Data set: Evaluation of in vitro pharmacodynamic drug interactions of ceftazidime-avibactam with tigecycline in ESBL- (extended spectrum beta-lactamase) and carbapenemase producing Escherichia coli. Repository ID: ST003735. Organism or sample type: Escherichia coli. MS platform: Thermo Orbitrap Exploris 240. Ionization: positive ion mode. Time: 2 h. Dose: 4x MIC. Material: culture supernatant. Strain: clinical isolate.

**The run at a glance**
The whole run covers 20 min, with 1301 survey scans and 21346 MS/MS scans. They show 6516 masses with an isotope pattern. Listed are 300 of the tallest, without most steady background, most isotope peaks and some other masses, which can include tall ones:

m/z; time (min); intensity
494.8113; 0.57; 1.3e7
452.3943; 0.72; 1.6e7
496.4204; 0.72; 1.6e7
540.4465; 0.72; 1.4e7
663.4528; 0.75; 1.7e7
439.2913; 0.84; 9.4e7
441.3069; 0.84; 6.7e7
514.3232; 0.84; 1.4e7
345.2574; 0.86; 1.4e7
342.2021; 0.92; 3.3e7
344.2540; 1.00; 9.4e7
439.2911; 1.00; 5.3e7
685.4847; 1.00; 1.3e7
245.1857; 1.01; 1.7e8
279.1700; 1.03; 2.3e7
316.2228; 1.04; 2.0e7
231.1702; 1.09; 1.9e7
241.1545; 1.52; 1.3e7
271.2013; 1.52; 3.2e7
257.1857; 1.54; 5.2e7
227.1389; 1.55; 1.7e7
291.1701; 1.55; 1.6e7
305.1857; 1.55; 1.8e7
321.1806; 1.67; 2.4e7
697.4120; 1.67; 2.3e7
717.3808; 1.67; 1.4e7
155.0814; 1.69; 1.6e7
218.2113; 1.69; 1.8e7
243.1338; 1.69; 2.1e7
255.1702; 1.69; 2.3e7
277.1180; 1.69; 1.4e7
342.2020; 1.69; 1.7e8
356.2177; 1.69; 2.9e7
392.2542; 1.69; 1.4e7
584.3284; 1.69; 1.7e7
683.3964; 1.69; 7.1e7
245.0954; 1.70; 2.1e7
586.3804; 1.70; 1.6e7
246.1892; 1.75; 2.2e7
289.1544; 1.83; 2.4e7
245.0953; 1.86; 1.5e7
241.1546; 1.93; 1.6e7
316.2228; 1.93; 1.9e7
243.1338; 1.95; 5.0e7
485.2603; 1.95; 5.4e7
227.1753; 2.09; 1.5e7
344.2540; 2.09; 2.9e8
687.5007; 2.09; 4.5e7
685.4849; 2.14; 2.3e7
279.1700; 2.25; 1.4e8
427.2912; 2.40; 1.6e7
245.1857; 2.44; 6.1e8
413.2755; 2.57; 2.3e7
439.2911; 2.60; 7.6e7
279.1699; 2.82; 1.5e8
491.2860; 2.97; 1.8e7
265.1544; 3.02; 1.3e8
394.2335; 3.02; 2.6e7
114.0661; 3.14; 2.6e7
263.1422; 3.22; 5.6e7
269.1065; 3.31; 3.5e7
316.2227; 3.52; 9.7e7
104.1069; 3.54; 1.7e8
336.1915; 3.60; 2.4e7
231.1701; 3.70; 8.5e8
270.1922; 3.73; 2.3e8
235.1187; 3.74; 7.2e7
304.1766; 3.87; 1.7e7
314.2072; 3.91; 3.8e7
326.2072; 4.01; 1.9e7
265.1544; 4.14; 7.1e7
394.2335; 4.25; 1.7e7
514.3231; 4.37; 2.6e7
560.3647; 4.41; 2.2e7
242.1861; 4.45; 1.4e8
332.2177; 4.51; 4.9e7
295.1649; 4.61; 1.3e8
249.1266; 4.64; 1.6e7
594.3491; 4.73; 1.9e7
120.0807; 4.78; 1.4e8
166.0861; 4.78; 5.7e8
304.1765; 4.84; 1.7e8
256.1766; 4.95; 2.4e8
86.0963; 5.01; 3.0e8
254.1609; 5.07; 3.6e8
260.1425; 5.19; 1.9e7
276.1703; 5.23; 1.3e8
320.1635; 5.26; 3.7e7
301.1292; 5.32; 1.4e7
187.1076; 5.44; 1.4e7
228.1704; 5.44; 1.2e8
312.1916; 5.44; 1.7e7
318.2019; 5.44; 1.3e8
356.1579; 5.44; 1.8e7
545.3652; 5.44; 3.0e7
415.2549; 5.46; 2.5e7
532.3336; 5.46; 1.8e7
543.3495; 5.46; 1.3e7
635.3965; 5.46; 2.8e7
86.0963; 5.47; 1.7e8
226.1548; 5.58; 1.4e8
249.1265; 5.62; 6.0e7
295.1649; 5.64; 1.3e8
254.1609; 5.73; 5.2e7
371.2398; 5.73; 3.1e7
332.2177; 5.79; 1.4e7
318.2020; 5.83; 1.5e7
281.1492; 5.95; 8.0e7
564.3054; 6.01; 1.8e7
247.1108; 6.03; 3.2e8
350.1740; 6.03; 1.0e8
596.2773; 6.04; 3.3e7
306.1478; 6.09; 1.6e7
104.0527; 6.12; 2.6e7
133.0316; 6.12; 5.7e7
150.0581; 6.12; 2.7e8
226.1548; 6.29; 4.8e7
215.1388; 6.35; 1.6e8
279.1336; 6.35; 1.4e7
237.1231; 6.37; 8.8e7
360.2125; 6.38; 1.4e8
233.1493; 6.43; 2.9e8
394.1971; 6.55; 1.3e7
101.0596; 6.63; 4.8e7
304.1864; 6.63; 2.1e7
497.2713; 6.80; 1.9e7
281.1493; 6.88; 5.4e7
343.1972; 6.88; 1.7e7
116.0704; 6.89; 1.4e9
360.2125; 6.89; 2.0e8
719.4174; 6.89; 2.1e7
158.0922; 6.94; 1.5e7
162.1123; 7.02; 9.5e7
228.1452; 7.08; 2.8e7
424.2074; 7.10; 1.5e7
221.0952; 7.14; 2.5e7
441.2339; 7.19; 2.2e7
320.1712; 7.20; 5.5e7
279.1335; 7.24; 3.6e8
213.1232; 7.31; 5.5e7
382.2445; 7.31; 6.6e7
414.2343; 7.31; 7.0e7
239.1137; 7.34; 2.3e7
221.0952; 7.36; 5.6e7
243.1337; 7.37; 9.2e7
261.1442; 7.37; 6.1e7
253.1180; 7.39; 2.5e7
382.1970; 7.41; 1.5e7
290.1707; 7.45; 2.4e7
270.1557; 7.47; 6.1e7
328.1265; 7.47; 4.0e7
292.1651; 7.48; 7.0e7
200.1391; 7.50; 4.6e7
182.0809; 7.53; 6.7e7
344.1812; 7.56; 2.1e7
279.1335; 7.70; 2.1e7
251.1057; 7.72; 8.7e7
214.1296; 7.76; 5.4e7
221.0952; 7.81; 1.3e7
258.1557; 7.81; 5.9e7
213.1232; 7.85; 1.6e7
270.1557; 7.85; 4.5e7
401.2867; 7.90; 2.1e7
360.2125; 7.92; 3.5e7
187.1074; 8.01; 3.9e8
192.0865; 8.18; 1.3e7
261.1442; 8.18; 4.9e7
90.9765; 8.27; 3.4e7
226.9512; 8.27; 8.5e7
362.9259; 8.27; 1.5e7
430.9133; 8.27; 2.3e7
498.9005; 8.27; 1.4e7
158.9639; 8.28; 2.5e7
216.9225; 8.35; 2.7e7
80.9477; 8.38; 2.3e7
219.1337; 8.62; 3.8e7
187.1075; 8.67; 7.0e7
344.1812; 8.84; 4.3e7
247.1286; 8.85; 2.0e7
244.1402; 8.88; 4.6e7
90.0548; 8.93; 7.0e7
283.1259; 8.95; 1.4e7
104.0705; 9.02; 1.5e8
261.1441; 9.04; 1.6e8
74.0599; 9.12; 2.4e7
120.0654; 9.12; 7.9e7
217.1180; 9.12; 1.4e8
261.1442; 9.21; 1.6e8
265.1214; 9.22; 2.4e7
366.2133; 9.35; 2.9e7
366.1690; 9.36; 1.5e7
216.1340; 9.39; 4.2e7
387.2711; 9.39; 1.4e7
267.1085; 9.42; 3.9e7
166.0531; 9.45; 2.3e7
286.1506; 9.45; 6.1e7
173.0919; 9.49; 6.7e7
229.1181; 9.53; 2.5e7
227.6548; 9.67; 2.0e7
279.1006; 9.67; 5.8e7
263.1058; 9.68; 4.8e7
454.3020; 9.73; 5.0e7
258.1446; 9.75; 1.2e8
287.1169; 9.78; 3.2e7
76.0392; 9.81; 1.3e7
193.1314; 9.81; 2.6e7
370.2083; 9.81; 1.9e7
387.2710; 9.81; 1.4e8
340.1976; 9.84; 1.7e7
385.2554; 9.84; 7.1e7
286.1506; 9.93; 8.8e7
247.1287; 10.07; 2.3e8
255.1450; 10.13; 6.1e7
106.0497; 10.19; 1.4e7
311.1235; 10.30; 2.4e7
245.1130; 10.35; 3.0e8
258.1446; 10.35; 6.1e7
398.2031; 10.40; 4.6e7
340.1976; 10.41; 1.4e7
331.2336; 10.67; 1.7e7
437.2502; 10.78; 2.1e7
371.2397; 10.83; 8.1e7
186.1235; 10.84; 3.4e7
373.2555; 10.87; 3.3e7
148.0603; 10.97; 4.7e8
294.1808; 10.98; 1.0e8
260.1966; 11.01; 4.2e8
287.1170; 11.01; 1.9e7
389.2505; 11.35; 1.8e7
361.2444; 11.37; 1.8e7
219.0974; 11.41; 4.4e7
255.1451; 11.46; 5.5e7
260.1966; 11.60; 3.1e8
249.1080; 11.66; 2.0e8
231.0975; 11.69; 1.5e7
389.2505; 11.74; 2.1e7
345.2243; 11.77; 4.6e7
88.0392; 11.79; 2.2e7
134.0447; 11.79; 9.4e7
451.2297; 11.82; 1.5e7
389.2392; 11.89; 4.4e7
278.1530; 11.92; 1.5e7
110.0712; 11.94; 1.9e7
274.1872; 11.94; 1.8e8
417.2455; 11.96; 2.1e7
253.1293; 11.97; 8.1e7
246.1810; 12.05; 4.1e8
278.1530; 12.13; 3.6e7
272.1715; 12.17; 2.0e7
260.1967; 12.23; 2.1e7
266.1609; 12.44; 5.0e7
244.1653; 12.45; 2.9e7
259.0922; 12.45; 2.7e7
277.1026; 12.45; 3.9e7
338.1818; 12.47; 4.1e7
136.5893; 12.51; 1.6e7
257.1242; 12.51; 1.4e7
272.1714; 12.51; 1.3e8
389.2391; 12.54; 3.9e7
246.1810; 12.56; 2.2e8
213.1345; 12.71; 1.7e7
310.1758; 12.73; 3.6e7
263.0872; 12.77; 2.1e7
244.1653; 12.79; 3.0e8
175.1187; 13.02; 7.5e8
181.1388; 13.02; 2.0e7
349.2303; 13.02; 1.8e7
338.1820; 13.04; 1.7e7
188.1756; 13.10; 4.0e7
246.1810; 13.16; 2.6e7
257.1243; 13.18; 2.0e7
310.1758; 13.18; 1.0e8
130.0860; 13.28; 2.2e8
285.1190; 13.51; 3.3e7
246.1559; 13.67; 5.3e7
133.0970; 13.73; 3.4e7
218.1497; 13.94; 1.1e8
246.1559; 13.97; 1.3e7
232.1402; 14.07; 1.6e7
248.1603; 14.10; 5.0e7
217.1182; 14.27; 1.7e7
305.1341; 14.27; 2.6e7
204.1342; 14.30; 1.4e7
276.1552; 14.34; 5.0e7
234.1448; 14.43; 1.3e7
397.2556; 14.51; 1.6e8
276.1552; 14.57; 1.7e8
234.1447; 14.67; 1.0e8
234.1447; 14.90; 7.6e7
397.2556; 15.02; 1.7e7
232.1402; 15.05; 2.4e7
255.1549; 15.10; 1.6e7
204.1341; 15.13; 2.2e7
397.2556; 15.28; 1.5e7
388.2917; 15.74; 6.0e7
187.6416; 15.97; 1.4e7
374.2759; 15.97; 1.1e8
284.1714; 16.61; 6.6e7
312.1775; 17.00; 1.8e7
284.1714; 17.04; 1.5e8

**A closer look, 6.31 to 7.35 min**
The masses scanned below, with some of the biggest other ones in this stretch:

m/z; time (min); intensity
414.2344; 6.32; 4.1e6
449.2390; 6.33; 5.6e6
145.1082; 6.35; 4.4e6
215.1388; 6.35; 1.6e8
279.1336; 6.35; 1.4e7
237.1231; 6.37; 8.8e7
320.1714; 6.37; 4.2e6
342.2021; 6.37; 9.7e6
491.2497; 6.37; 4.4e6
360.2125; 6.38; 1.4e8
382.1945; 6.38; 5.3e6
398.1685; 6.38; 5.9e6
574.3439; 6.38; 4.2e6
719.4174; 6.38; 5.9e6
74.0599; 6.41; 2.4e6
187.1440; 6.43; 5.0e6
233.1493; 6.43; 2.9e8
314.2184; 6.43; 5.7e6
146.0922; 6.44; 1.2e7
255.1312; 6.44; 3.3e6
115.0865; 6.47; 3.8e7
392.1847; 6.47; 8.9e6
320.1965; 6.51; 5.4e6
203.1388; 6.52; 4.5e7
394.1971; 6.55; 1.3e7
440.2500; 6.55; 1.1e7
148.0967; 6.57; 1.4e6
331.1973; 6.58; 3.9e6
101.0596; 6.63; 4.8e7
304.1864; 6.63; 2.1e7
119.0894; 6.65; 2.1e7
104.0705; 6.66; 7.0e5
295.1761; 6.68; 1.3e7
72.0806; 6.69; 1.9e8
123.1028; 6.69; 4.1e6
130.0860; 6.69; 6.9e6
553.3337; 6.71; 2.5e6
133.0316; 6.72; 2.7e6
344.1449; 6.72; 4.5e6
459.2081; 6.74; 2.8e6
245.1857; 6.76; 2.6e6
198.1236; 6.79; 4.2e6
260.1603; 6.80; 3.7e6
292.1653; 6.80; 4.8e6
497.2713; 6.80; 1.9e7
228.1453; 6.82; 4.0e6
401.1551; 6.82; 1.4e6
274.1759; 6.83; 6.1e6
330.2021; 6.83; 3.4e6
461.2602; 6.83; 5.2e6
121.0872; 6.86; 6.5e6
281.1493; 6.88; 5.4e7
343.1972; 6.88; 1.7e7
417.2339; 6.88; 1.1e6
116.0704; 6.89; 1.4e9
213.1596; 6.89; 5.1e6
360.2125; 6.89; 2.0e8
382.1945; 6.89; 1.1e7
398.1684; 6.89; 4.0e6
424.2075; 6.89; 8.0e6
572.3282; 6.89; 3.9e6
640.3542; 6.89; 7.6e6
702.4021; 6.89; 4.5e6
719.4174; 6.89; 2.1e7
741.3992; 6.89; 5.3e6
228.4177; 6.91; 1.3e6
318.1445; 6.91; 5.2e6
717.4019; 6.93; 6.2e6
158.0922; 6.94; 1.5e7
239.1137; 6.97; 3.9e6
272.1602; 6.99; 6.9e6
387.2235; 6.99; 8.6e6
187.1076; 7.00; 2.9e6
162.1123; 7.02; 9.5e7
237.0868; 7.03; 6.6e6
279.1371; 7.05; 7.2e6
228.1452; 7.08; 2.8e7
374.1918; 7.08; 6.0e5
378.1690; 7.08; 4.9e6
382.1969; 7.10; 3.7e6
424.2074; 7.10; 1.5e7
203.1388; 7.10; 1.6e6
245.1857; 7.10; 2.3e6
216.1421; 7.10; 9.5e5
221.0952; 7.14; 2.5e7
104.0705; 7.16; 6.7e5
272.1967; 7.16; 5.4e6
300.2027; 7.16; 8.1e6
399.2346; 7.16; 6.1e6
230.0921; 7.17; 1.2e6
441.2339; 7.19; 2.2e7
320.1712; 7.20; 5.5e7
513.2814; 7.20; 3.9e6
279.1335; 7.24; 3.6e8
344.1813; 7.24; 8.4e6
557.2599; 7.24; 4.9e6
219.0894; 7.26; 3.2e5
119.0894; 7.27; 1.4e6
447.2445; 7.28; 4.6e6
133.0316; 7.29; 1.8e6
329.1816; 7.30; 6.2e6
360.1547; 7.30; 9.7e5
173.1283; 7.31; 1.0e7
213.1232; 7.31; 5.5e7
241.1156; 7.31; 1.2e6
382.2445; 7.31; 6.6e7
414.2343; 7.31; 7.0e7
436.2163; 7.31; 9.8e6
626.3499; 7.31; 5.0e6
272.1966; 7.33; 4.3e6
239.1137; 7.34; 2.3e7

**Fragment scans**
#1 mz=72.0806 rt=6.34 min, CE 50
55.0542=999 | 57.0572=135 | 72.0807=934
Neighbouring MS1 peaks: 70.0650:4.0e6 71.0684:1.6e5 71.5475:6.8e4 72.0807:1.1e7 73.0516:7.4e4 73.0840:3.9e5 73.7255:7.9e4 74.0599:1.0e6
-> The ion is C4H10N+. Estimated probability 1.00.
Peaks:
  55.0542 C4H7+ (loss of NH3)
  72.0807 precursor

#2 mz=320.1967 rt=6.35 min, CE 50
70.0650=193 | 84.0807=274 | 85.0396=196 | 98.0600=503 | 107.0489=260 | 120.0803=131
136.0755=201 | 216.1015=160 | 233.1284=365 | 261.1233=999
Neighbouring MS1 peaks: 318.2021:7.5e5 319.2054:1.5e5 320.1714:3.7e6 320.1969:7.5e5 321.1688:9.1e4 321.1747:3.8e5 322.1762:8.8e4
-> Likely formula C17H25N3O3 ([M+H]+, ion C17H26N3O3+). Estimated probability 0.89. Likely class: Carboxylic acids and derivatives. A better scan would help confirm this. The spectrum may be mixed.
Peaks:
  70.0650 C4H8N+
  84.0807 C5H10N+
  85.0396 C3H5N2O+
  98.0600 C5H8NO+
  107.0489 C7H7O+
  120.0803 C8H10N+
  136.0755 C8H10NO+
  216.1015 C13H14NO2+
  233.1284 C13H17N2O2+ (loss of C4H9NO)
  261.1233 C14H17N2O3+ (loss of C3H9N)

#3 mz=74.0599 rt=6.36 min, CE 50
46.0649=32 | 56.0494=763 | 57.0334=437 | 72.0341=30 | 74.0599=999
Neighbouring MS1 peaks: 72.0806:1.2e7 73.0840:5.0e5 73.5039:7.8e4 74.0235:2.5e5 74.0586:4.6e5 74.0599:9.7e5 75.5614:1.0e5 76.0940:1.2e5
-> The ion is C3H8NO+. May be an in-source fragment. Estimated probability 1.00.
Peaks:
  46.0649 C2H8N+ (loss of CO)
  56.0494 C3H6N+ (loss of H2O)
  57.0334 C3H5O+ (loss of NH3)
  74.0599 precursor

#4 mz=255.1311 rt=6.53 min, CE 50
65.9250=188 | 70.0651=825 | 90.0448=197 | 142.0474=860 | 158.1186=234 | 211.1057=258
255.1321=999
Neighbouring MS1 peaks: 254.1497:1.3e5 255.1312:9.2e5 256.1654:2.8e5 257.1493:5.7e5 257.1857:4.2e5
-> Likely formula C10H20N2O4 ([M+Na]+, ion C10H20N2NaO4+). Estimated probability 0.93. Likely class: Carboxylic acids and derivatives.
Peaks:
  70.0651 C4H8N+
  142.0474 C4H9NNaO3+
  211.1057 C8H16N2NaO3+ (loss of C2H4O)
  255.1321 precursor
Chance of each structure for C10H20N2O4 [M+Na]+:
  Ile-Thr, CCC(C)C(N)C(=O)NC(C(=O)O)C(C)O: 0.09
  Threonylleucine, CC(C)CC(NC(=O)C(N)C(C)O)C(=O)O: 0.04
  Thr-Ile, CCC(C)C(NC(=O)C(N)C(C)O)C(=O)O: 0.03
  none of these: 0.84

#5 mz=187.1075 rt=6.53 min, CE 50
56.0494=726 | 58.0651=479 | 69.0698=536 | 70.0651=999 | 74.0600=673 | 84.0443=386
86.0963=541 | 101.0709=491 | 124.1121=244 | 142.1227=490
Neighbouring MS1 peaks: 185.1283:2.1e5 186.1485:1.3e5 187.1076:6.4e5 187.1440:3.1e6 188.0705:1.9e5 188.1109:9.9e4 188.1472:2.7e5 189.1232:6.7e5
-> The ion is C8H15N2O3+. May be an in-source fragment. Estimated probability 0.96.
Peaks:
  56.0494 C3H6N+
  58.0651 C3H8N+
  69.0698 C5H9+
  70.0651 C4H8N+
  74.0600 C3H8NO+
  84.0443 C4H6NO+
  86.0963 C5H12N+
  101.0709 C4H9N2O+ (loss of C4H6O2)

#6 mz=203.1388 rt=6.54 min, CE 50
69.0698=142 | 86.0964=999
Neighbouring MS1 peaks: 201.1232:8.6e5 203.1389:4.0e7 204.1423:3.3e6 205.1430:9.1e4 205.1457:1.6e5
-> Likely formula C9H18N2O3 ([M+H]+, ion C9H19N2O3+). Estimated probability 0.99. Likely class: Carboxylic acids and derivatives.
Peaks:
  69.0698 C5H9+
  86.0964 C5H12N+
Chance of each structure for C9H18N2O3 [M+H]+:
  Ala-Ile, CCC(C)C(NC(=O)C(C)N)C(=O)O: 0.24
  Ala-Leu, CC(C)CC(NC(=O)C(C)N)C(=O)O: 0.04
  none of these: 0.72

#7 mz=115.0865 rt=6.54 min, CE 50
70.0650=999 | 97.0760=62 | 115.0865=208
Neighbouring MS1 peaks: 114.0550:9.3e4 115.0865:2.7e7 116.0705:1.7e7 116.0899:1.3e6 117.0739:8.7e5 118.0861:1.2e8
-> The ion is C5H11N2O+. Estimated probability 1.00. Likely class: Carboxylic acids and derivatives. May be an in-source fragment.
Peaks:
  70.0650 C4H8N+ (loss of CH3NO)
  97.0760 C5H9N2+ (loss of H2O)
  115.0865 precursor

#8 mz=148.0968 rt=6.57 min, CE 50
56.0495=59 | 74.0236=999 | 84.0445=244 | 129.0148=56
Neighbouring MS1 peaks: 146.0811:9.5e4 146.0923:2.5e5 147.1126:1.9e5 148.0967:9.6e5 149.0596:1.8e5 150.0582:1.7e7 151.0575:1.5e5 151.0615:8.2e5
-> The ion is C6H14NO3+. Estimated probability 1.00.
Peaks:
  56.0495 C3H6N+ (loss of C3H8O3)
  74.0236 C2H4NO2+ (loss of C4H10O)
  84.0445 C4H6NO+

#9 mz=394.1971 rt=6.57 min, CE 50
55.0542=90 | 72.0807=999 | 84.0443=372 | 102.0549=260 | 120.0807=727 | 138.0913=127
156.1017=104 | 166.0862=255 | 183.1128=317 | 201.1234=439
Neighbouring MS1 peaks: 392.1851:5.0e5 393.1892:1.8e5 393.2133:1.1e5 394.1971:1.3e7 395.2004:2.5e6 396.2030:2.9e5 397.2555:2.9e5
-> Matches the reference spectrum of Glu-Val-Phe. Formula C19H27N3O6, ion [M+H]+, structure CC(C)C(NC(=O)C(N)CCC(=O)O)C(=O)NC(Cc1ccccc1)C(=O)O. Class: Organic Polymers > Polypeptides.
Peaks:
  55.0542 C4H7+
  72.0807 C4H10N+ valine immonium
  84.0443 C4H6NO+
  102.0549 C4H8NO2+ (*C(N)CCC(=O)O)
  120.0807 C8H10N+ phenylalanine immonium
  138.0913 C8H12NO+
  156.1017 C8H14NO2+
  166.0862 C9H12NO2+ (*NC(Cc1ccccc1)C(=O)O)
  183.1128 C9H15N2O2+
  201.1234 C9H17N2O3+ (*C(NC(=O)C(N)CCC(=O)O)C(C)C)

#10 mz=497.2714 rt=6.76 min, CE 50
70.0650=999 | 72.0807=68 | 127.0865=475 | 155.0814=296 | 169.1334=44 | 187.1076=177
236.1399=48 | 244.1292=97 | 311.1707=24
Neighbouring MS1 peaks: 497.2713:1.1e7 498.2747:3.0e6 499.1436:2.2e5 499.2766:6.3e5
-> [M+H]+ of C22H36N6O7; a weak lead is CC(NC(=O)C1CCCN1C(=O)CNC(=O)C(NC(=O)C1CCCN1C(=O)CN)C(C)C)C(=O)O or something close to it. Estimated probability 0.55. Likely class: Polypeptides.
Peaks:
  70.0650 C4H8N+
  72.0807 C4H10N+
  127.0865 C6H11N2O+
  155.0814 C7H11N2O2+
  169.1334 C9H17N2O+
  187.1076 C8H15N2O3+
  236.1399 C12H18N3O2+
  244.1292 C10H18N3O4+

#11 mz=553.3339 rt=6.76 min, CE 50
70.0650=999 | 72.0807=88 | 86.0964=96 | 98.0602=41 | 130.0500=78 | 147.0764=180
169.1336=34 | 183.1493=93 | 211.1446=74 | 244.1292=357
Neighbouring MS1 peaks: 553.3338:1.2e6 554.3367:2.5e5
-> [M+H]+ of C26H44N6O7; a weak lead is CC(C)CC(N)C(=O)N1CCCC1C(=O)NC(C(=O)N1CCCC1C(=O)NC(CCC(N)=O)C(=O)O)C(C)C or something close to it. Estimated probability 0.54.
Peaks:
  70.0650 C4H8N+
  72.0807 C4H10N+
  86.0964 C5H12N+
  98.0602 C5H8NO+
  130.0500 C5H8NO3+
  147.0764 C5H11N2O3+
  183.1493 C10H19N2O+
  211.1446 C11H19N2O2+
  244.1292 C10H18N3O4+

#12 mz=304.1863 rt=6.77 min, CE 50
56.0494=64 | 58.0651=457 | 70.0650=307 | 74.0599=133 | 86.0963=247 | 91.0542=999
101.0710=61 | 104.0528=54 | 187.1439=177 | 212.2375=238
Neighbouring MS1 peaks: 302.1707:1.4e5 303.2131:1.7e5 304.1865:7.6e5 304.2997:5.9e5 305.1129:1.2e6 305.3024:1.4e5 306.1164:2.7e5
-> [M+H]+ of C13H25N3O5; a weak lead is Thr-Ile-Ala, CCC(C)C(NC(=O)C(N)C(C)O)C(=O)NC(C)C(=O)O or something close to it. Estimated probability 0.59.
Peaks:
  56.0494 C3H6N+
  58.0651 C3H8N+
  70.0650 C4H8N+
  74.0599 C3H8NO+
  86.0963 C5H12N+
  91.0542 C7H7+
  101.0710 C4H9N2O+
  187.1439 C9H19N2O2+

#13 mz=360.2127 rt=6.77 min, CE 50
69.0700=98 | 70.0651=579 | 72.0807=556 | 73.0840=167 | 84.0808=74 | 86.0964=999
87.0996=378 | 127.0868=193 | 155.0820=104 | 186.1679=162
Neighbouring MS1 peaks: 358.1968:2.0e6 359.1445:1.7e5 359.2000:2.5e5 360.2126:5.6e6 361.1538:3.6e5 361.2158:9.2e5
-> [M+H]+ of C16H29N3O6; a weak lead is Ile-Val-Glu, CCC(C)C(N)C(=O)NC(C(=O)NC(CCC(=O)O)C(=O)O)C(C)C or something close to it. Estimated probability 0.51.
Peaks:
  69.0700 C5H9+
  70.0651 C4H8N+
  72.0807 C4H10N+
  84.0808 C5H10N+
  86.0964 C5H12N+
  127.0868 C6H11N2O+
  155.0820 C7H11N2O2+
Chance of each structure for C16H29N3O6 [M+H]+:
  Ile-Val-Glu, CCC(C)C(N)C(=O)NC(C(=O)NC(CCC(=O)O)C(=O)O)C(C)C: 0.06
  Leu-Val-Glu, CC(C)CC(N)C(=O)NC(C(=O)NC(CCC(=O)O)C(=O)O)C(C)C: 0.06
  Val-Ile-Glu, CCC(C)C(NC(=O)C(N)C(C)C)C(=O)NC(CCC(=O)O)C(=O)O: 0.05
  none of these: 0.83

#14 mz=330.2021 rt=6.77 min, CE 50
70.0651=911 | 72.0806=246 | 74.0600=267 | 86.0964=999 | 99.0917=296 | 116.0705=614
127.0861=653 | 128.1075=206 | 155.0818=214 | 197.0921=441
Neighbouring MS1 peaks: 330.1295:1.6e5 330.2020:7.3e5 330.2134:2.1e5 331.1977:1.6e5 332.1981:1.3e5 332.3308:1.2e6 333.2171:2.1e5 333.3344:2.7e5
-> [M+H]+ of C15H27N3O5; a weak lead is Ile-Thr-Pro, CCC(C)C(N)C(=O)NC(C(=O)N1CCCC1C(=O)O)C(C)O or something close to it. Estimated probability 0.52. Likely class: Carboxylic acids and derivatives.
Peaks:
  70.0651 C4H8N+
  72.0806 C4H10N+
  74.0600 C3H8NO+
  86.0964 C5H12N+
  99.0917 C5H11N2+
  116.0705 C5H10NO2+
  127.0861 C6H11N2O+
  128.1075 C7H14NO+
  155.0818 C7H11N2O2+
  197.0921 C9H13N2O3+
Chance of each structure for C15H27N3O5 [M+H]+:
  Ile-Thr-Pro, CCC(C)C(N)C(=O)NC(C(=O)N1CCCC1C(=O)O)C(C)O: 0.15
  Leu-Thr-Pro, CC(C)CC(N)C(=O)NC(C(=O)N1CCCC1C(=O)O)C(C)O: 0.05
  none of these: 0.80

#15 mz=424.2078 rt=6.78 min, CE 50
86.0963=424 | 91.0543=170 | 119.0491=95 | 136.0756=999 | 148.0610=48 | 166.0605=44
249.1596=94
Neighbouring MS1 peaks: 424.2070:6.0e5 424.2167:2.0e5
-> [M+H]+ of C20H29N3O7; a weak lead is Tyr-Ile-Glu, CCC(C)C(NC(=O)C(N)Cc1ccc(O)cc1)C(=O)NC(CCC(=O)O)C(=O)O or something close to it. Estimated probability 0.53. Likely class: Polypeptides.
Peaks:
  86.0963 C5H12N+
  91.0543 C7H7+
  119.0491 C8H7O+
  136.0756 C8H10NO+
  148.0610 C5H10NO4+
  166.0605 C7H8N3O2+
  249.1596 C14H21N2O2+

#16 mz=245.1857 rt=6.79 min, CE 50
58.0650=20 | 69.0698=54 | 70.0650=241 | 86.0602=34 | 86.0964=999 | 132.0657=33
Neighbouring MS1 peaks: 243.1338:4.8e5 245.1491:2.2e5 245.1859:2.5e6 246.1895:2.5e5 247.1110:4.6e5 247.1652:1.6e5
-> [M+H]+ of C12H24N2O3; a weak lead is H-Leu-Ile-OH, CCC(C)C(NC(=O)C(N)CC(C)C)C(=O)O or something close to it. Estimated probability 0.57. Likely class: Carboxylic acids and derivatives.
Peaks:
  69.0698 C5H9+
  70.0650 C4H8N+
  86.0964 C5H12N+

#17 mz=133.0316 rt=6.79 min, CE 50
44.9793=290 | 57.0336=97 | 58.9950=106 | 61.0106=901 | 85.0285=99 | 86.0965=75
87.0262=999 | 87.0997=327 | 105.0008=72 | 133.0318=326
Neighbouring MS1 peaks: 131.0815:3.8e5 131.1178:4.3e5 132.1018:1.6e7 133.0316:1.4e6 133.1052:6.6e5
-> Likely formula C5H8O2S ([M+H]+, ion C5H9O2S+). Estimated probability 0.73.
Peaks:
  44.9793 CHS+ (loss of C4H8O2)
  57.0336 C3H5O+ (loss of C2H4OS)
  58.9950 C2H3S+ (loss of C3H6O2)
  61.0106 C2H5S+ (loss of C3H4O2)
  85.0285 C4H5O2+ (loss of CH4S)
  87.0262 C4H7S+ (loss of CH2O2)
  105.0008 C3H5O2S+ (loss of C2H4)
  133.0318 precursor
Chance of each structure for C5H8O2S [M+H]+:
  3-methylsulfanyloxolan-2-one, CSC1CCOC1=O: 0.19
  none of these: 0.81

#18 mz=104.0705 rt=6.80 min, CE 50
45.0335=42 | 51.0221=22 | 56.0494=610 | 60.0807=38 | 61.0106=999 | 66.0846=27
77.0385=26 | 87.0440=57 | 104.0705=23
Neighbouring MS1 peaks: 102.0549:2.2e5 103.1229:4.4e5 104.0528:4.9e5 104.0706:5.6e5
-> The ion is C4H10NO2+. A better scan would help confirm this. Much of the strong signal is not assigned to this ion.

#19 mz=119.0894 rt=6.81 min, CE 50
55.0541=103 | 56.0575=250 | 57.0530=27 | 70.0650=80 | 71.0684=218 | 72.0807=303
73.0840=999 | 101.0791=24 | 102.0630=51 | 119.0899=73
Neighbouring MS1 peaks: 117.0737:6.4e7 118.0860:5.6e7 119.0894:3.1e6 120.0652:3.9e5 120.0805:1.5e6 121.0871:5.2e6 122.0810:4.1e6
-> The ion is C5H12NO2+. The selected precursor is its M+1 isotope peak.

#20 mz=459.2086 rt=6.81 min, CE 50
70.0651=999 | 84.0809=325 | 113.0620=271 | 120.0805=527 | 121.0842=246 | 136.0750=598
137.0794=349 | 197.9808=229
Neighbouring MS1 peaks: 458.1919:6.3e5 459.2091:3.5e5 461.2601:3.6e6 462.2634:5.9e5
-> Fragments with one fitting formula: 120.0805 C8H10N+, 84.0809 C5H10N+, 70.0651 C4H8N+. Often a marker: 120.0805 (phenylalanine immonium), 84.0809 (lysine or pipecolate immonium), 70.0651 (proline immonium); isomers are possible. No formula scored well. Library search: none.

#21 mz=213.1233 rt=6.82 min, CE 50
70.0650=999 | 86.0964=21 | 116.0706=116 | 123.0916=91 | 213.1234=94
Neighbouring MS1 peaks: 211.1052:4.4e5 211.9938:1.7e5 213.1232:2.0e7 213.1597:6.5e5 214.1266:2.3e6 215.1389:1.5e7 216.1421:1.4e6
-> [M+H]+ of C10H16N2O3; a weak lead is Pro-Pro, O=C(O)C1CCCN1C(=O)C1CCCN1 or something close to it. Estimated probability 0.58. Likely class: Carboxylic acids and derivatives.
Peaks:
  70.0650 C4H8N+
  116.0706 C5H10NO2+ (loss of C5H7NO)
  123.0916 C7H11N2+ (loss of C3H6O3)
  213.1234 precursor

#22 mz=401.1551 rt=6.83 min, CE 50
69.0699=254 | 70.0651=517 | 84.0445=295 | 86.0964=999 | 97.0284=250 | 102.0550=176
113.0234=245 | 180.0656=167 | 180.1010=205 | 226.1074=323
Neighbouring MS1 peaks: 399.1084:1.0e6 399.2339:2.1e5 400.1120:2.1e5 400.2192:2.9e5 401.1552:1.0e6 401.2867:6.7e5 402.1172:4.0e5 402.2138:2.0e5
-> Tentative composition C17H25N2O9+. Estimated probability 0.59.
Peaks:
  69.0699 C5H9+
  70.0651 C4H8N+
  84.0445 C4H6NO+
  86.0964 C5H12N+
  97.0284 C5H5O2+
  102.0550 C4H8NO2+
  113.0234 C5H5O3+
  180.0656 C9H10NO3+
  180.1010 C10H14NO2+
  226.1074 C11H16NO4+

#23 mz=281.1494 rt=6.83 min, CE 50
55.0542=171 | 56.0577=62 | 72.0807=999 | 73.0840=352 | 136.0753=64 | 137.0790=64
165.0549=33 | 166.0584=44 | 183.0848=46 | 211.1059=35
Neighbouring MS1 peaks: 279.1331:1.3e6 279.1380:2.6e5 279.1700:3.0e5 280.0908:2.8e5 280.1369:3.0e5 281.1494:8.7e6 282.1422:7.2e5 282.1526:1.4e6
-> Likely Val-Tyr, CC(C)C(N)C(=O)NC(Cc1ccc(O)cc1)C(=O)O or a close isomer (C14H20N2O4, [M+H]+). Estimated probability 0.72. Likely class: Carboxylic acids and derivatives.
Peaks:
  55.0542 C4H7+
  72.0807 C4H10N+
  136.0753 C8H10NO+

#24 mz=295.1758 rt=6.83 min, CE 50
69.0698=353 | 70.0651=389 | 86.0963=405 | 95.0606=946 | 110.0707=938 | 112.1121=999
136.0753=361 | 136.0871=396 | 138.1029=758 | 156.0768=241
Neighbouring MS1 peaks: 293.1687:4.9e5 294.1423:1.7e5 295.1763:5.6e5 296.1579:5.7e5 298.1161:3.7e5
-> Likely formula C14H22N4O3 ([M+H]+, ion C14H23N4O3+). Estimated probability 0.79. Likely class: Carboxylic acids and derivatives.
Peaks:
  69.0698 C5H9+
  70.0651 C4H8N+
  86.0963 C5H12N+
  95.0606 C5H7N2+
  110.0707 C5H8N3+
  112.1121 C7H14N+
  136.0753 C8H10NO+
  136.0871 C7H10N3+
  138.1029 C7H12N3+
  156.0768 C6H10N3O2+

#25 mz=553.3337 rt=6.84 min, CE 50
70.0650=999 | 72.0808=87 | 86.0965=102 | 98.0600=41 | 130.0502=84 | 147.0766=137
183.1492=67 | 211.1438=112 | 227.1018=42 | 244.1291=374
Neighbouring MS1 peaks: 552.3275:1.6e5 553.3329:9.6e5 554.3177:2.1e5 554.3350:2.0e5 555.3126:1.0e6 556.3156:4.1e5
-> [M+H]+ of C26H44N6O7; a weak lead is CC(C)CC(N)C(=O)N1CCCC1C(=O)NC(C(=O)N1CCCC1C(=O)NC(CCC(N)=O)C(=O)O)C(C)C or something close to it. Estimated probability 0.53.
Peaks:
  70.0650 C4H8N+
  72.0808 C4H10N+
  86.0965 C5H12N+
  98.0600 C5H8NO+
  130.0502 C5H8NO3+
  147.0766 C5H11N2O3+
  183.1492 C10H19N2O+
  211.1438 C11H19N2O2+
  227.1018 C10H15N2O4+
  244.1291 C10H18N3O4+

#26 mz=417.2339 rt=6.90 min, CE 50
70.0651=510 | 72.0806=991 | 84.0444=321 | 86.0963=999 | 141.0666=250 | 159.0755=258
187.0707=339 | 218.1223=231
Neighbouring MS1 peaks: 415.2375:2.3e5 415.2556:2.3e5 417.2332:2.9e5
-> Likely formula C18H32N4O7 ([M+H]+, ion C18H33N4O7+). Estimated probability 0.94.
Peaks:
  70.0651 C4H8N+
  72.0806 C4H10N+
  84.0444 C4H6NO+
  86.0963 C5H12N+
  141.0666 C6H9N2O2+
  159.0755 C6H11N2O3+
  187.0707 C7H11N2O4+

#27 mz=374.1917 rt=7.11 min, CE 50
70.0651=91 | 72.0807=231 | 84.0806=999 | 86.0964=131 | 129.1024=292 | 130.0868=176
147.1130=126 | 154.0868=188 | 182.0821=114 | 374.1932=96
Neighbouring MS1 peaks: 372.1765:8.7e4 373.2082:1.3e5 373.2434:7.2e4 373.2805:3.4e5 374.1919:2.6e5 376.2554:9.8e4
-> Likely formula C16H27N3O7 ([M+H]+, ion C16H28N3O7+). Estimated probability 0.99.
Peaks:
  70.0651 C4H8N+
  72.0807 C4H10N+
  84.0806 C5H10N+
  86.0964 C5H12N+
  129.1024 C6H13N2O+
  130.0868 C6H12NO2+
  147.1130 C6H15N2O2+
  154.0868 C8H12NO2+
  374.1932 precursor
Chance of each structure for C16H27N3O7 [M+H]+:
  CC(C)C(NC(=O)C(=O)CCC(=O)O)C(=O)NC(CCCCN)C(=O)O (in silico): 0.16
  none of these: 0.84

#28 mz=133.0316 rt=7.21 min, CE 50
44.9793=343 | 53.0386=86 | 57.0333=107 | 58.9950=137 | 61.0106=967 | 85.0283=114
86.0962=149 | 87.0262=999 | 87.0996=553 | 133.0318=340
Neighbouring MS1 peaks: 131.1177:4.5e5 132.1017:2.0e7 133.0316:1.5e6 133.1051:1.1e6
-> Losses from the precursor: CH2O2 to 87.0262, CH4S to 85.0283. Fragments with one fitting formula: 85.0283 C4H5O2+, 57.0333 C3H5O+, 53.0386 C4H5+. No formula scored well. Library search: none.

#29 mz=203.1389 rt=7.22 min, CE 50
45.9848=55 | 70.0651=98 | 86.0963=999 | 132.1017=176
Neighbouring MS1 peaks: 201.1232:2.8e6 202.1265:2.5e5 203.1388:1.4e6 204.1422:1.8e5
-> Likely formula C9H18N2O3 ([M+H]+, ion C9H19N2O3+). Estimated probability 0.84. Likely class: Carboxylic acids and derivatives.
Peaks:
  70.0651 C4H8N+
  86.0963 C5H12N+
  132.1017 C6H14NO2+ (loss of C3H5NO)

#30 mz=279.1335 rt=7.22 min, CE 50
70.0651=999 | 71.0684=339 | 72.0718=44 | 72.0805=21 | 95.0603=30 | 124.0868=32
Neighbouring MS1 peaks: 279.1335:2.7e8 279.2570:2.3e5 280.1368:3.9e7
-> Likely prolyltyrosine, O=C(O)C(Cc1ccc(O)cc1)NC(=O)C1CCCN1 or a close isomer (C14H18N2O4, [M+H]+). Estimated probability 0.78. Likely class: Carboxylic acids and derivatives.
Peaks:
  70.0651 C4H8N+

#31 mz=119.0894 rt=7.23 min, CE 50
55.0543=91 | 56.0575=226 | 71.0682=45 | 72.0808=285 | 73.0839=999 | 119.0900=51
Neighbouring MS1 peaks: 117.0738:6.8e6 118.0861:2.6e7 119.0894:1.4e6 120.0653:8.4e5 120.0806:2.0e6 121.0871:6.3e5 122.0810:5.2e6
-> Losses from the precursor: CH2O2 to 73.0839. No formula scored well. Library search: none.

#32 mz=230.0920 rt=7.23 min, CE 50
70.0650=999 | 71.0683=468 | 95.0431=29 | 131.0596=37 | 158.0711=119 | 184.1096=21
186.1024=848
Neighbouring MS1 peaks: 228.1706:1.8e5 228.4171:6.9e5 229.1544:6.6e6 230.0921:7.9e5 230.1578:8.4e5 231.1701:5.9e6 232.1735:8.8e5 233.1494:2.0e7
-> Tentative composition C12H12N3O2+. Estimated probability 0.55. The spectrum may be mixed.
Peaks:
  70.0650 C4H8N+
  158.0711 C9H8N3+ (loss of C3H4O2)
  186.1024 C11H12N3+ (loss of CO2)

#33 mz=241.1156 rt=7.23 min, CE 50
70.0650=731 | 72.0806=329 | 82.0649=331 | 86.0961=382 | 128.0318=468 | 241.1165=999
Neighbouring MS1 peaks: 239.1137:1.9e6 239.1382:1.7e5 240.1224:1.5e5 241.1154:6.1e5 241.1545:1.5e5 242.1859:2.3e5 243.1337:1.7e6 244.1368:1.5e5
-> Likely formula C9H18N2O4 ([M+Na]+, ion C9H18N2NaO4+). Estimated probability 0.79. Likely class: Carboxylic acids and derivatives. A better scan would help confirm this.
Peaks:
  70.0650 C4H8N+
  72.0806 C4H10N+
  82.0649 C5H8N+
  86.0961 C5H12N+
  128.0318 C3H7NNaO3+
  241.1165 precursor

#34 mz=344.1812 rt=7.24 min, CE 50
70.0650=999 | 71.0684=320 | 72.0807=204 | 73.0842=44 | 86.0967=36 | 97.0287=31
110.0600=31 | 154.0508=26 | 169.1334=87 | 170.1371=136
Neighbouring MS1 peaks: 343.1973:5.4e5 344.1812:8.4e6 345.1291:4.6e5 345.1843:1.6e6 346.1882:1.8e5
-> [M+H]+ of C15H25N3O6; a weak lead is Pro-Val-Glu, CC(C)C(NC(=O)C1CCCN1)C(=O)NC(CCC(=O)O)C(=O)O or something close to it. Estimated probability 0.70.
Peaks:
  70.0650 C4H8N+
  72.0807 C4H10N+
  169.1334 C9H17N2O+

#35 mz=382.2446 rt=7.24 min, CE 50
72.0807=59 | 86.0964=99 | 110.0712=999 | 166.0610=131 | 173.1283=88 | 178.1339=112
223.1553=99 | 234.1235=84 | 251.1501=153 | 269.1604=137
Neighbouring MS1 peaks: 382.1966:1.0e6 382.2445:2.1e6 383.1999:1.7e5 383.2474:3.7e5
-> Likely formula C18H31N5O4 ([M+H]+, ion C18H32N5O4+). Estimated probability 0.99. Likely class: Polypeptides.
Peaks:
  72.0807 C4H10N+
  86.0964 C5H12N+
  110.0712 C5H8N3+
  166.0610 C7H8N3O2+
  173.1283 C8H17N2O2+
  178.1339 C10H16N3+
  223.1553 C11H19N4O+
  234.1235 C12H16N3O2+
  251.1501 C12H19N4O2+
  269.1604 C12H21N4O3+
Chance of each structure for C18H31N5O4 [M+H]+:
  CC(C)CC(N)C(=O)NC(Cc1cnc[nH]1)C(=O)NC(CC(C)C)C(=O)O: 0.15
  CCC(C)C(NC(=O)C(Cc1cnc[nH]1)NC(=O)C(N)CC(C)C)C(=O)O: 0.09
  CCC(C)C(N)C(=O)NC(Cc1cnc[nH]1)C(=O)NC(CC(C)C)C(=O)O: 0.05
  CCC(C)C(N)C(=O)NC(Cc1cnc[nH]1)C(=O)NC(C(=O)O)C(C)CC: 0.04
  none of these: 0.67

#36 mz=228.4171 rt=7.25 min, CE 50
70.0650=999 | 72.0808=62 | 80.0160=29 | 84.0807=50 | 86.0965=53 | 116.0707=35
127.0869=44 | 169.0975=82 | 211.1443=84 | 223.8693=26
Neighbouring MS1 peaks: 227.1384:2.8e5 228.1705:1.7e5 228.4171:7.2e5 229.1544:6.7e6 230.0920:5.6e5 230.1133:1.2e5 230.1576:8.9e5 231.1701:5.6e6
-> No formula scored well. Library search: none.

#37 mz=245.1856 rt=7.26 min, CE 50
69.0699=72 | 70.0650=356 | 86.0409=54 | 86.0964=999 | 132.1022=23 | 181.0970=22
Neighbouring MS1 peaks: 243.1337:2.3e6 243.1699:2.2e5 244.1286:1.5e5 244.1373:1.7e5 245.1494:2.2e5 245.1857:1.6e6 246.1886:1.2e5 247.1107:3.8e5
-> [M+H]+ of C12H24N2O3; a weak lead is H-Leu-Ile-OH, CCC(C)C(NC(=O)C(N)CC(C)C)C(=O)O or something close to it. Estimated probability 0.57. Likely class: Carboxylic acids and derivatives.
Peaks:
  69.0699 C5H9+
  70.0650 C4H8N+
  86.0964 C5H12N+

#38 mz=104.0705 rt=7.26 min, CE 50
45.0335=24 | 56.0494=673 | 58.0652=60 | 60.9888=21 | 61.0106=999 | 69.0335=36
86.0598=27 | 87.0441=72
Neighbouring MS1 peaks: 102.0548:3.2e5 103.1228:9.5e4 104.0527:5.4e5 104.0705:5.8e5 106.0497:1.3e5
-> Likely formula C4H9NO2 ([M+H]+, ion C4H10NO2+). Much of the strong signal is not assigned to this ion.

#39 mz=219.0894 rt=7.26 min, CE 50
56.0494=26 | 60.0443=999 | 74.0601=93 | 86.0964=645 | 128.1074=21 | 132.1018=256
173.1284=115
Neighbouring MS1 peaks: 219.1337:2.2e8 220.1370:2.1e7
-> Tentative composition C10H16KN2O+. Another ion of the same compound would help confirm this. Estimated probability 0.73. The spectrum may be mixed.
Peaks:
  60.0443 C2H6NO+
  74.0601 C3H8NO+
  86.0964 C5H12N+

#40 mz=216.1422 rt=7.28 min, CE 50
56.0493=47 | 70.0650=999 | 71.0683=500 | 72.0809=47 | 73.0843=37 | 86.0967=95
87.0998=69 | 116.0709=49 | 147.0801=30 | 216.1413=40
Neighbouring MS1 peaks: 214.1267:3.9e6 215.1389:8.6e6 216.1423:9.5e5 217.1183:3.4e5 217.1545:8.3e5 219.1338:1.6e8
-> Likely H-Pro-Val-OH, CC(C)C(NC(=O)C1CCCN1)C(=O)O or a close isomer (C10H18N2O3, [M+H]+). Estimated probability 0.73. Likely class: Carboxylic acids and derivatives. The selected precursor is its M+1 isotope peak.

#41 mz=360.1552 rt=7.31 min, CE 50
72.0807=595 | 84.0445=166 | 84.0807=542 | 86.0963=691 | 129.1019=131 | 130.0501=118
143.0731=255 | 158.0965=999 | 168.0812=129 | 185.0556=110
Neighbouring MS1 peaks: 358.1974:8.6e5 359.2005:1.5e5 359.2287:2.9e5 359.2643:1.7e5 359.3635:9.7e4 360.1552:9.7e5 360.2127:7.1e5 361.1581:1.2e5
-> Likely formula C18H21N3O5 ([M+H]+, ion C18H22N3O5+). Estimated probability 0.94. Likely class: Carboxylic acids and derivatives.
Peaks:
  72.0807 C4H10N+
  84.0445 C4H6NO+
  84.0807 C5H10N+
  86.0963 C5H12N+
  129.1019 C6H13N2O+
  130.0501 C5H8NO3+
  143.0731 C10H9N+•
  158.0965 C11H12N+
  168.0812 C12H10N+
  185.0556 C7H9N2O4+
Chance of each structure for C18H21N3O5 [M+H]+:
  CC1NC(C(=O)NC(CCC(=O)O)C(=O)O)Cc2c1[nH]c1ccccc21 (in silico): 0.15
  none of these: 0.85

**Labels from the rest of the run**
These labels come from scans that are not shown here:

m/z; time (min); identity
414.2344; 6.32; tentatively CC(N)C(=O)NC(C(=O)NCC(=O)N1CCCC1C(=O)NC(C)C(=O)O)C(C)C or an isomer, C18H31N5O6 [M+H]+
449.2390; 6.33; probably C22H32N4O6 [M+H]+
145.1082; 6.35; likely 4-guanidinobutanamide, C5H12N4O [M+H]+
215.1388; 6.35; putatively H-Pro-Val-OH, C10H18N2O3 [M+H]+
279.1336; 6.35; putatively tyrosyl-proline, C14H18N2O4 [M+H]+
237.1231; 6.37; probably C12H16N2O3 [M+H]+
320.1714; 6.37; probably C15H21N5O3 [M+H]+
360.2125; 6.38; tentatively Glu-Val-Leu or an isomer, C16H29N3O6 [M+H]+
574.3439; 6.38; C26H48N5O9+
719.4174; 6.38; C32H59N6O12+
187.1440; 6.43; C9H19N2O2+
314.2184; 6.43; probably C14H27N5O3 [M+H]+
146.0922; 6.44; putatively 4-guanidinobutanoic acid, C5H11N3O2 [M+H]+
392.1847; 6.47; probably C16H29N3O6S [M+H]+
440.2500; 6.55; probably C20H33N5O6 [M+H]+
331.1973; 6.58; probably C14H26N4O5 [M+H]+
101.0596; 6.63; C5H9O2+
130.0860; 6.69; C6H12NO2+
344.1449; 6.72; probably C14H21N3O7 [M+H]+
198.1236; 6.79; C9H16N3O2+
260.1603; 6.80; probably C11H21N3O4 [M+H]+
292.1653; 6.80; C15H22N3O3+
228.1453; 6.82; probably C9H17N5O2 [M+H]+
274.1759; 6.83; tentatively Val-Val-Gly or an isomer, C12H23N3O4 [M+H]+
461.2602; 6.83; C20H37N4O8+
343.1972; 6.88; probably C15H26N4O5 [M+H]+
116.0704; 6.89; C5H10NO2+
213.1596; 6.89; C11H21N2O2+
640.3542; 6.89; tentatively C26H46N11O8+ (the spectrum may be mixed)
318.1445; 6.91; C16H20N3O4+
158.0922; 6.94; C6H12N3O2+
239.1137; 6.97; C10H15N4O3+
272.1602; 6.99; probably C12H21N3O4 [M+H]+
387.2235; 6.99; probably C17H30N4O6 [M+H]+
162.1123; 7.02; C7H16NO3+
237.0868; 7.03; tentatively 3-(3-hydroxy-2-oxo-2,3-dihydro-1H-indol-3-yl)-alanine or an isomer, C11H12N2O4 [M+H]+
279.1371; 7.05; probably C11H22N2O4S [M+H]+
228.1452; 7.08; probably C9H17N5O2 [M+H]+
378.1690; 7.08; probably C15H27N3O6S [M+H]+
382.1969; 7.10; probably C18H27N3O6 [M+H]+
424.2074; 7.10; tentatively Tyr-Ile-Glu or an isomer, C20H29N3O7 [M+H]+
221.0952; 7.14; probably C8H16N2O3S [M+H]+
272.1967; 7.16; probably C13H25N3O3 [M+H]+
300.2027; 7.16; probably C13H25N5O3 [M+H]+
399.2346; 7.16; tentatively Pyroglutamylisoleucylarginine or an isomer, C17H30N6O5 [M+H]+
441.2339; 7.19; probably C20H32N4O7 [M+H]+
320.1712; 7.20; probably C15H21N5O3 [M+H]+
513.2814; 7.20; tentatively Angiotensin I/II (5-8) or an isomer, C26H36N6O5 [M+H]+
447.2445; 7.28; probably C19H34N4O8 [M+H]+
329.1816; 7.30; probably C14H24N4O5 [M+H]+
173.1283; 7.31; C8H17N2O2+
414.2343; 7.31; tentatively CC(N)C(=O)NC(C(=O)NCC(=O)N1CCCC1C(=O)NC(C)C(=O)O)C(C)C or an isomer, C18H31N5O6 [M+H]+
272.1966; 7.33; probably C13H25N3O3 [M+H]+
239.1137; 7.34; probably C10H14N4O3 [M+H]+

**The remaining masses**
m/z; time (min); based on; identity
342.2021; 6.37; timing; probably [M+H-H2O]+ of the molecule that gives 360.2125 (tentatively Glu-Val-Leu or an isomer)
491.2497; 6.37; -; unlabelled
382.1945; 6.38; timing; probably [M+Na]+ of the molecule that gives 360.2125 (tentatively Glu-Val-Leu or an isomer)
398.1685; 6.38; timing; probably [M+K]+ of the molecule that gives 360.2125 (tentatively Glu-Val-Leu or an isomer)
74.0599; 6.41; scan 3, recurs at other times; C3H8NO+ (perhaps background, or a peak's tail)
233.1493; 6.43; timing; probably [M+H]+ of the molecule that gives 255.1312 (C10H20N2O4)
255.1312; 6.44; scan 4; probably C10H20N2O4 [M+Na]+
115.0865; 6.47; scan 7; C5H11N2O+
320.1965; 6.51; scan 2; probably C17H25N3O3 [M+H]+ (the spectrum may be mixed)
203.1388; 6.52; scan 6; probably C9H18N2O3 [M+H]+
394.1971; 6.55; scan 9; putatively Glu-Val-Phe, C19H27N3O6 [M+H]+
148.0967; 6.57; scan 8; C6H14NO3+
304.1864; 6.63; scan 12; tentatively Thr-Ile-Ala or an isomer, C13H25N3O5 [M+H]+
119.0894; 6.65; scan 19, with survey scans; probably an isotope peak of 118.0860
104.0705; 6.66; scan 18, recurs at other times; probably C4H10NO2+ (the spectrum may be mixed) (perhaps background, or a peak's tail)
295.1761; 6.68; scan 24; probably C14H22N4O3 [M+H]+
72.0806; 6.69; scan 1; C4H10N+
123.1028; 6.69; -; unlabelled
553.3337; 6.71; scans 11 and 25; tentatively CC(C)CC(N)C(=O)N1CCCC1C(=O)NC(C(=O)N1CCCC1C(=O)NC(CCC(N)=O)C(=O)O)C(C)C or an isomer, C26H44N6O7 [M+H]+
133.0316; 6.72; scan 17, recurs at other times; probably C5H8O2S [M+H]+ (perhaps background, or a peak's tail)
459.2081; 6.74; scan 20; unlabelled
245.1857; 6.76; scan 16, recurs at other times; tentatively H-Leu-Ile-OH or an isomer, C12H24N2O3 [M+H]+ (perhaps background, or a peak's tail)
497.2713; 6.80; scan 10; tentatively CC(NC(=O)C1CCCN1C(=O)CNC(=O)C(NC(=O)C1CCCN1C(=O)CN)C(C)C)C(=O)O or an isomer, C22H36N6O7 [M+H]+
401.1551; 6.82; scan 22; tentatively C17H25N2O9+
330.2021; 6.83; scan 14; tentatively Ile-Thr-Pro or an isomer, C15H27N3O5 [M+H]+
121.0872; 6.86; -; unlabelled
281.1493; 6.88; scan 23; likely Val-Tyr or an isomer, C14H20N2O4 [M+H]+
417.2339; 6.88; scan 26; probably C18H32N4O7 [M+H]+
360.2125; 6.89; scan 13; tentatively Ile-Val-Glu or an isomer, C16H29N3O6 [M+H]+
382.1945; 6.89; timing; probably [M+Na]+ of the molecule that gives 360.2125 (tentatively Ile-Val-Glu or an isomer)
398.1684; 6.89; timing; probably [M+K]+ of the molecule that gives 360.2125 (tentatively Ile-Val-Glu or an isomer)
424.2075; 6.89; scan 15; tentatively Tyr-Ile-Glu or an isomer, C20H29N3O7 [M+H]+
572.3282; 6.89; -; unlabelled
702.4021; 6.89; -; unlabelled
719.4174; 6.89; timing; probably [2M+H]+ of the molecule that gives 360.2125 (tentatively Ile-Val-Glu or an isomer)
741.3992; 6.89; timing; probably [2M+Na]+ of the molecule that gives 360.2125 (tentatively Ile-Val-Glu or an isomer)
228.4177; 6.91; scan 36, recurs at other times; unlabelled (perhaps background, or a peak's tail)
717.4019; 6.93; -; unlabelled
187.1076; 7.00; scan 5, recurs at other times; C8H15N2O3+ (perhaps background, or a peak's tail)
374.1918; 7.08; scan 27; probably C16H27N3O7 [M+H]+
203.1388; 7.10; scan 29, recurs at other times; probably C9H18N2O3 [M+H]+ (perhaps background, or a peak's tail)
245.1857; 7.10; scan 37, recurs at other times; tentatively H-Leu-Ile-OH or an isomer, C12H24N2O3 [M+H]+ (perhaps background, or a peak's tail)
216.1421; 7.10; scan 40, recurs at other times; perhaps an isotope peak of C10H19N2O3+ (perhaps background, or a peak's tail)
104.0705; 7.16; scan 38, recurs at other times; probably C4H9NO2 [M+H]+ (the spectrum may be mixed) (perhaps background, or a peak's tail)
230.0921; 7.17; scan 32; tentatively C12H12N3O2+ (the spectrum may be mixed)
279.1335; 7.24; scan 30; likely prolyltyrosine or an isomer, C14H18N2O4 [M+H]+
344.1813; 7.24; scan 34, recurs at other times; tentatively Pro-Val-Glu or an isomer, C15H25N3O6 [M+H]+ (perhaps background, or a peak's tail)
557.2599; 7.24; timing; probably [2M+H]+ of the molecule that gives 279.1335 (likely prolyltyrosine or an isomer)
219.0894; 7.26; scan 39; tentatively C10H16KN2O+ (the spectrum may be mixed)
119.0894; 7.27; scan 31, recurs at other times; unlabelled (perhaps background, or a peak's tail)
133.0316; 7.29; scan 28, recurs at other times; unlabelled (perhaps background, or a peak's tail)
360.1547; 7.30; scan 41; probably C18H21N3O5 [M+H]+
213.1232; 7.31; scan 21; tentatively Pro-Pro or an isomer, C10H16N2O3 [M+H]+
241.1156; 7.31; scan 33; probably C9H18N2O4 [M+Na]+
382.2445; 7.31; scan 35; probably C18H31N5O4 [M+H]+
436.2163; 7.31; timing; probably [M+Na]+ of the molecule that gives 414.2343 (C18H31N5O6)
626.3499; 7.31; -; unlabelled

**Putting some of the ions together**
- At 6.38 min, 4 masses probably come from one molecule, tentatively Glu-Val-Leu or an isomer (C16H29N3O6): 360.2125 [M+H]+, 382.1945 [M+Na]+, 398.1685 [M+K]+ and 342.2021 [M+H-H2O]+.
- At 6.44 min, 2 masses probably come from one molecule, C10H20N2O4: 255.1312 [M+Na]+ and 233.1493 [M+H]+.
- At 6.89 min, 5 masses probably come from one molecule, tentatively Ile-Val-Glu or an isomer (C16H29N3O6): 360.2125 [M+H]+, 382.1945 [M+Na]+, 398.1684 [M+K]+, 719.4174 [2M+H]+ and 741.3992 [2M+Na]+.
- At 7.24 min, 2 masses probably come from one molecule, likely prolyltyrosine or an isomer (C14H18N2O4): 279.1335 [M+H]+ and 557.2599 [2M+H]+.
- At 7.31 min, 2 masses probably come from one molecule, tentatively CC(N)C(=O)NC(C(=O)NCC(=O)N1CCCC1C(=O)NC(C)C(=O)O)C(C)C or an isomer (C18H31N5O6): 414.2343 [M+H]+ and 436.2163 [M+Na]+.